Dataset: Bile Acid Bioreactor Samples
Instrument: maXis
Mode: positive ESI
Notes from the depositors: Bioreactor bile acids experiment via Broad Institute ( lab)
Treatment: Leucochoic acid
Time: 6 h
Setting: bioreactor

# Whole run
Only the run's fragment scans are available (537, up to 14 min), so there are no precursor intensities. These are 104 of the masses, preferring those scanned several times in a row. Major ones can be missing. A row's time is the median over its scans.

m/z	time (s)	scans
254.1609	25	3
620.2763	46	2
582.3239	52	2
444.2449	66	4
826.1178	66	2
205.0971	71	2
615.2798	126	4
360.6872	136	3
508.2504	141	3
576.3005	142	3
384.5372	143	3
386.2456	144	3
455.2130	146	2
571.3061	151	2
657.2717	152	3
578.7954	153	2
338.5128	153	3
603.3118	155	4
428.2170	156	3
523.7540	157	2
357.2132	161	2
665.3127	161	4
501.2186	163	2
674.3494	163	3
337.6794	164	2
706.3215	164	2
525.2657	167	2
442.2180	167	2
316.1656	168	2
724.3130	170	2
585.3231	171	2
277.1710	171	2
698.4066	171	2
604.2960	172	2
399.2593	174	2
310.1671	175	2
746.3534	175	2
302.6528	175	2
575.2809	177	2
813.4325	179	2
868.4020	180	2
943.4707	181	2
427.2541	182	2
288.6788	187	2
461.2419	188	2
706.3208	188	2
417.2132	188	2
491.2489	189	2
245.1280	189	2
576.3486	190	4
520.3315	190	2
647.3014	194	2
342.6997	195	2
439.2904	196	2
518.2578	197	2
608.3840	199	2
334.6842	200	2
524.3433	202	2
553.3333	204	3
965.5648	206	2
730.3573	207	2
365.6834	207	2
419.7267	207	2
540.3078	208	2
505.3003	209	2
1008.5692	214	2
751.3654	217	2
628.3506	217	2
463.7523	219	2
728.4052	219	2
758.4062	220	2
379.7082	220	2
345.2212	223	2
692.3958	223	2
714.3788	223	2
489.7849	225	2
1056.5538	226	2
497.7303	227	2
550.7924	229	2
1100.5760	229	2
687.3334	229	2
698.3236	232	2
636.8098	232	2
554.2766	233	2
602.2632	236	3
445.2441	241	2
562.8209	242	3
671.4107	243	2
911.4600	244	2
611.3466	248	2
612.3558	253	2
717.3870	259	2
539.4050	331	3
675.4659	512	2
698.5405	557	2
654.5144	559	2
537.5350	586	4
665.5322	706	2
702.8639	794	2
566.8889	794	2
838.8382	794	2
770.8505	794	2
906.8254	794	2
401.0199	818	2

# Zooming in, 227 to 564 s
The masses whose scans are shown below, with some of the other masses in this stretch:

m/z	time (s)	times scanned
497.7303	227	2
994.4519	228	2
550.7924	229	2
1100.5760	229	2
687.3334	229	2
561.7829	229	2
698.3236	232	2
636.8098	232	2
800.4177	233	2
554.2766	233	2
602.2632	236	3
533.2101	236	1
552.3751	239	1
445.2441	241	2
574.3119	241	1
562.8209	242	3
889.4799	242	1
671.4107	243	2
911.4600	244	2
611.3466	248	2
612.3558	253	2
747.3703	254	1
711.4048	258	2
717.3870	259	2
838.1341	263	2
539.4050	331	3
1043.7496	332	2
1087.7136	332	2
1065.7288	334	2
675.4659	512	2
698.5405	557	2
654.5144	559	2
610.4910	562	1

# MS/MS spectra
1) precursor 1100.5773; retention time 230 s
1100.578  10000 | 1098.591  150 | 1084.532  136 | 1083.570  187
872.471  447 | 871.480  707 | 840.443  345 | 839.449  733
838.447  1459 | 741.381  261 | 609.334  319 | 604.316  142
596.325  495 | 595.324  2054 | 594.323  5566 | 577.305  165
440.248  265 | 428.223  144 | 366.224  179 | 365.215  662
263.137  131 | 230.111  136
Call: Ion formula C55H78N11O13+; adduct and structure open.

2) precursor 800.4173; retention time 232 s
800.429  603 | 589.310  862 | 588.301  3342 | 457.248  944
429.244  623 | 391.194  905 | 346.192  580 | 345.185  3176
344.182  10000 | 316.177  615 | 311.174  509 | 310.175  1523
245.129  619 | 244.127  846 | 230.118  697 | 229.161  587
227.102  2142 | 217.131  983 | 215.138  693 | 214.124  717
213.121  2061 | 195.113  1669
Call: Likely formula C39H57N7O11 ([M+H]+, ion C39H58N7O11+).
Peaks:
- 195.113 C10H15N2O2+
- 215.138 C10H19N2O3+
- 229.161 C16H21O+
- 245.129 C14H17N2O2+

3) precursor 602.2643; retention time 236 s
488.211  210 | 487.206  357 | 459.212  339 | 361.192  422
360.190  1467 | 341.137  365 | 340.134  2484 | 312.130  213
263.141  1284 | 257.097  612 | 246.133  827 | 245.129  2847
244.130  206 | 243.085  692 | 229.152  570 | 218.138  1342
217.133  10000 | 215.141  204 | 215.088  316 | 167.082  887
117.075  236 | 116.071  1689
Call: Likely formula C29H39N5O7S ([M+H]+, ion C29H40N5O7S+).
Structure candidates for C29H39N5O7S [M+H]+, most likely first:
- CSCCC(NC(=O)C1CCC(=O)N1)C(=O)N1CCCC1C(=O)NC(Cc1ccccc1)C(=O)N1CCCC1C(=O)O (in silico): 0.22
- other: 0.78
Peaks:
- 116.071 C5H10NO2+
- 167.082 C8H11N2O2+
- 217.133 C13H17N2O+
- 229.152 C11H21N2O3+

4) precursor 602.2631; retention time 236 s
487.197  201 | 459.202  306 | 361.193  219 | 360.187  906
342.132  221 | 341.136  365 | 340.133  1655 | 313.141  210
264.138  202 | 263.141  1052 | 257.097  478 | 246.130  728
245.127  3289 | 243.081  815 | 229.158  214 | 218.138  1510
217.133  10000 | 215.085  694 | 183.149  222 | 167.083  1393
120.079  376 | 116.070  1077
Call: Likely formula C29H39N5O7S ([M+H]+, ion C29H40N5O7S+).
Structure candidates for C29H39N5O7S [M+H]+, most likely first:
- CSCCC(NC(=O)C1CCC(=O)N1)C(=O)N1CCCC1C(=O)NC(Cc1ccccc1)C(=O)N1CCCC1C(=O)O (in silico): 0.22
- other: 0.78
Peaks:
- 116.070 C5H10NO2+
- 217.133 C13H17N2O+

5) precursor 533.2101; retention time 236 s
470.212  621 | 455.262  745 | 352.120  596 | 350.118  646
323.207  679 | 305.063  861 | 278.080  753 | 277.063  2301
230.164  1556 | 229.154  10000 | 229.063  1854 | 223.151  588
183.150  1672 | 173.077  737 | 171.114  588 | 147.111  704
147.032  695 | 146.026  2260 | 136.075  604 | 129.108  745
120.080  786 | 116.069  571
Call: Fragments with one fitting formula: 116.069 C5H10NO2+. Formula: undetermined. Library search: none.

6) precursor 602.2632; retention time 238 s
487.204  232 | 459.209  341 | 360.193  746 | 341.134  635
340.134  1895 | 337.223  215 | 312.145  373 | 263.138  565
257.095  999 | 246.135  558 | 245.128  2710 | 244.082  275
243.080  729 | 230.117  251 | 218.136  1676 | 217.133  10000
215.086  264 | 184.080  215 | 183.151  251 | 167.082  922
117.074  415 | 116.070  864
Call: Likely formula C29H39N5O7S ([M+H]+, ion C29H40N5O7S+).
Structure candidates for C29H39N5O7S [M+H]+, most likely first:
- CSCCC(NC(=O)C1CCC(=O)N1)C(=O)N1CCCC1C(=O)NC(Cc1ccccc1)C(=O)N1CCCC1C(=O)O (in silico): 0.22
- other: 0.78
Peaks:
- 116.070 C5H10NO2+
- 167.082 C8H11N2O2+
- 217.133 C13H17N2O+
- 245.128 C14H17N2O2+

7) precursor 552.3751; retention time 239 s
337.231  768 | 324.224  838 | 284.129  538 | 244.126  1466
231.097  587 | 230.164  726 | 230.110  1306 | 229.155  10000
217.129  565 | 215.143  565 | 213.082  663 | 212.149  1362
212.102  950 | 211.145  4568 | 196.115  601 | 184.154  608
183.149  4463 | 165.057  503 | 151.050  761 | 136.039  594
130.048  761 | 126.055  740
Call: Likely formula C28H49N5O6 ([M+H]+, ion C28H50N5O6+).
Structure candidates for C28H49N5O6 [M+H]+, most likely first:
- CC(C)CC(N)C(=O)N1CCCC1C(=O)NC(CC(C)C)C(=O)N1CCCC1C(=O)NC(CC(C)C)C(=O)O: 0.11
- CCC(C)C(N)C(=O)N1CCCC1C(=O)NC(C(=O)N1CCCC1C(=O)NC(C(=O)O)C(C)CC)C(C)CC (in silico): 0.04
- other: 0.85
Peaks:
- 126.055 C6H8NO2+
- 136.039 C7H6NO2+
- 151.050 C7H7N2O2+
- 183.149 C10H19N2O+
- 211.145 C11H19N2O2+
- 212.102 C9H14N3O3+
- 213.082 C4H13N4O6+
- 215.143 C15H19O+
- 217.129 C8H17N4O3+
- 229.155 C11H21N2O3+
- 230.164 C14H20N3+
- 231.097 C9H15N2O5+
- 284.129 C17H18NO3+
- 337.231 C15H33N2O6+

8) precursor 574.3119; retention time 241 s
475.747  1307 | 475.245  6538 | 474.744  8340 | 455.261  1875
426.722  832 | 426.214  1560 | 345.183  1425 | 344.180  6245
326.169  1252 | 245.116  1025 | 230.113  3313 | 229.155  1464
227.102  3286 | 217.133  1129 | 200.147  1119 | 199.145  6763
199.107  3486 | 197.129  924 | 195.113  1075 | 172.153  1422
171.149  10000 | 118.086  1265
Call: Fragments with one fitting formula: 118.086 C5H12NO2+. Formula: undetermined. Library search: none.

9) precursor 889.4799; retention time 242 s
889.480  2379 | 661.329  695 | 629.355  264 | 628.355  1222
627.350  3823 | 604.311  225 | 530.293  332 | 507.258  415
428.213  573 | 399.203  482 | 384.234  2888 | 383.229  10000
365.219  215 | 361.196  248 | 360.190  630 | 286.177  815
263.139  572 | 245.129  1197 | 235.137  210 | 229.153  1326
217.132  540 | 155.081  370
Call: Tentatively CCC(C)C(NC(=O)C1CCCN1C(=O)CNC(=O)C1CCCN1C(=O)C(Cc1ccccc1)NC(=O)C1CCCN1C(=O)C(Cc1ccc(O)cc1)NC(=O)C(N)C(C)C)C(=O)O or a related isomer (C46H64N8O10, [M+H]+). Class: Carboxylic acids and derivatives.
Structure candidates for C46H64N8O10 [M+H]+, most likely first:
- CCC(C)C(NC(=O)C1CCCN1C(=O)CNC(=O)C1CCCN1C(=O)C(Cc1ccccc1)NC(=O)C1CCCN1C(=O)C(Cc1ccc(O)cc1)NC(=O)C(N)C(C)C)C(=O)O: 0.38
- other: 0.62

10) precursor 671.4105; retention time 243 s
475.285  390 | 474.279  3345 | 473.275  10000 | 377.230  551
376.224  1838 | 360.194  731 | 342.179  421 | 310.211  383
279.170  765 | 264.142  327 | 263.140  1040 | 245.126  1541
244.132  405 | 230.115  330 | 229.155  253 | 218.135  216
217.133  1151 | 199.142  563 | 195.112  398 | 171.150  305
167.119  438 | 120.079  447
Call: Tentatively CC(C)CC(NC(=O)C(Cc1ccccc1)NC(=O)C1CCCN1C(=O)C1CCCN1C(=O)C(NC(=O)C(N)C(C)C)C(C)C)C(=O)O or a related isomer (C35H54N6O7, [M+H]+). Class: Polypeptides.
Peaks:
- 120.079 C8H10N+
- 167.119 C9H15N2O+
- 217.133 C13H17N2O+
- 279.170 C15H23N2O3+

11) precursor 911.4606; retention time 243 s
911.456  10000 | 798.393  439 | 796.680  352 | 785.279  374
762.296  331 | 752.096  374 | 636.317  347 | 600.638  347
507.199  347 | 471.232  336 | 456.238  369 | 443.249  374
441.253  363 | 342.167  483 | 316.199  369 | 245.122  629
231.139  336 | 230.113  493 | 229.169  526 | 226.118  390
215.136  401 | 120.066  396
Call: Appears at about the same time as scan 9, and the two masses fit one molecule, C46H64N8O10, as [M+H]+ there and [M+Na]+ here. The ion is then C46H64N8NaO10+.
Peaks:
- 120.066 C4H10NO3+
- 231.139 C15H19O2+
- 911.456 precursor

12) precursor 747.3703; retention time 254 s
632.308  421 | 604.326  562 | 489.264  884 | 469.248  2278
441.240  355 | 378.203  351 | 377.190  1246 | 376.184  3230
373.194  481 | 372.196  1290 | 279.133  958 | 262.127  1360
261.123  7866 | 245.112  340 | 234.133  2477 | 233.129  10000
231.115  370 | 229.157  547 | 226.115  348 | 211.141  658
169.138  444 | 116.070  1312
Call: Likely formula C39H50N6O9 ([M+H]+, ion C39H51N6O9+). Class: Polypeptides.
Peaks:
- 116.070 C5H10NO2+
- 211.141 C6H19N4O4+
- 233.129 C13H17N2O2+
- 261.123 C14H17N2O3+
- 632.308 C34H42N5O7+

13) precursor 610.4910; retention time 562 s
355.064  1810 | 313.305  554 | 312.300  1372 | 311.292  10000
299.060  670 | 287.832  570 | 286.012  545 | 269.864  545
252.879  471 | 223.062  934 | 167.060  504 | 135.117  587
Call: Ion formula C32H68NO9+; adduct and structure open. Another ion of the same compound would help confirm this.
Peaks:
- 135.117 C10H15+
- 311.292 C20H39O2+

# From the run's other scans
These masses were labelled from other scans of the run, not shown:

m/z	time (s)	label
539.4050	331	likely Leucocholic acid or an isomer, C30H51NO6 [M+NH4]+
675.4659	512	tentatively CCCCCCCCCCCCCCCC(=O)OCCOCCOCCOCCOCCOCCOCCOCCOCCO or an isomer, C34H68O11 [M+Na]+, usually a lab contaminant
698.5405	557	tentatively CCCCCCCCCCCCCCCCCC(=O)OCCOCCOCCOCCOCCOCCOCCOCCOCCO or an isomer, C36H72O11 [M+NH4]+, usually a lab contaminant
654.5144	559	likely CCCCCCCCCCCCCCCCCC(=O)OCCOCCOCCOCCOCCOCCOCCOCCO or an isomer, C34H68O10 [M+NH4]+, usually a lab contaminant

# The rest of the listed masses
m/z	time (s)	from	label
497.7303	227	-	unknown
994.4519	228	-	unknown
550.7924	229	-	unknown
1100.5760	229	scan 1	probably C55H78N11O13+
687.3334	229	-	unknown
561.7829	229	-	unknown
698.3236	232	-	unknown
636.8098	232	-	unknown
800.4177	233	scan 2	probably C39H57N7O11 [M+H]+
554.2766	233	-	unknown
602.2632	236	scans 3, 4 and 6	probably C29H39N5O7S [M+H]+
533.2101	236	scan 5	unknown
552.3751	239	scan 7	probably C28H49N5O6 [M+H]+
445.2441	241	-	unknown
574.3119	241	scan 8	unknown
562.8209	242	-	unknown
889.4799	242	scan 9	tentatively CCC(C)C(NC(=O)C1CCCN1C(=O)CNC(=O)C1CCCN1C(=O)C(Cc1ccccc1)NC(=O)C1CCCN1C(=O)C(Cc1ccc(O)cc1)NC(=O)C(N)C(C)C)C(=O)O or an isomer, C46H64N8O10 [M+H]+
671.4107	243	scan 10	tentatively CC(C)CC(NC(=O)C(Cc1ccccc1)NC(=O)C1CCCN1C(=O)C1CCCN1C(=O)C(NC(=O)C(N)C(C)C)C(C)C)C(=O)O or an isomer, C35H54N6O7 [M+H]+
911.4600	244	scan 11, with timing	probably [M+Na]+ of the molecule that gives 889.4799 (C46H64N8O10)
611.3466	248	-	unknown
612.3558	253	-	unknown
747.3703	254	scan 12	probably C39H50N6O9 [M+H]+
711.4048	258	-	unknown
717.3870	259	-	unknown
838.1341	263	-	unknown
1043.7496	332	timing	probably [2M+H]+ of the molecule that gives 539.4050 (likely Leucocholic acid or an isomer)
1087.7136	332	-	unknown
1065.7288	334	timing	probably [2M+Na]+ of the molecule that gives 539.4050 (likely Leucocholic acid or an isomer)
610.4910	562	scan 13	probably C32H68NO9+

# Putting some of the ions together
- At 242 s, 2 masses probably come from one molecule, tentatively CCC(C)C(NC(=O)C1CCCN1C(=O)CNC(=O)C1CCCN1C(=O)C(Cc1ccccc1)NC(=O)C1CCCN1C(=O)C(Cc1ccc(O)cc1)NC(=O)C(N)C(C)C)C(=O)O or an isomer (C46H64N8O10): 889.4799 [M+H]+ and 911.4600 [M+Na]+.
- At 331 s, 3 masses probably come from one molecule, likely Leucocholic acid or an isomer (C30H51NO6): 539.4050 [M+NH4]+, 1043.7496 [2M+H]+ and 1065.7288 [2M+Na]+.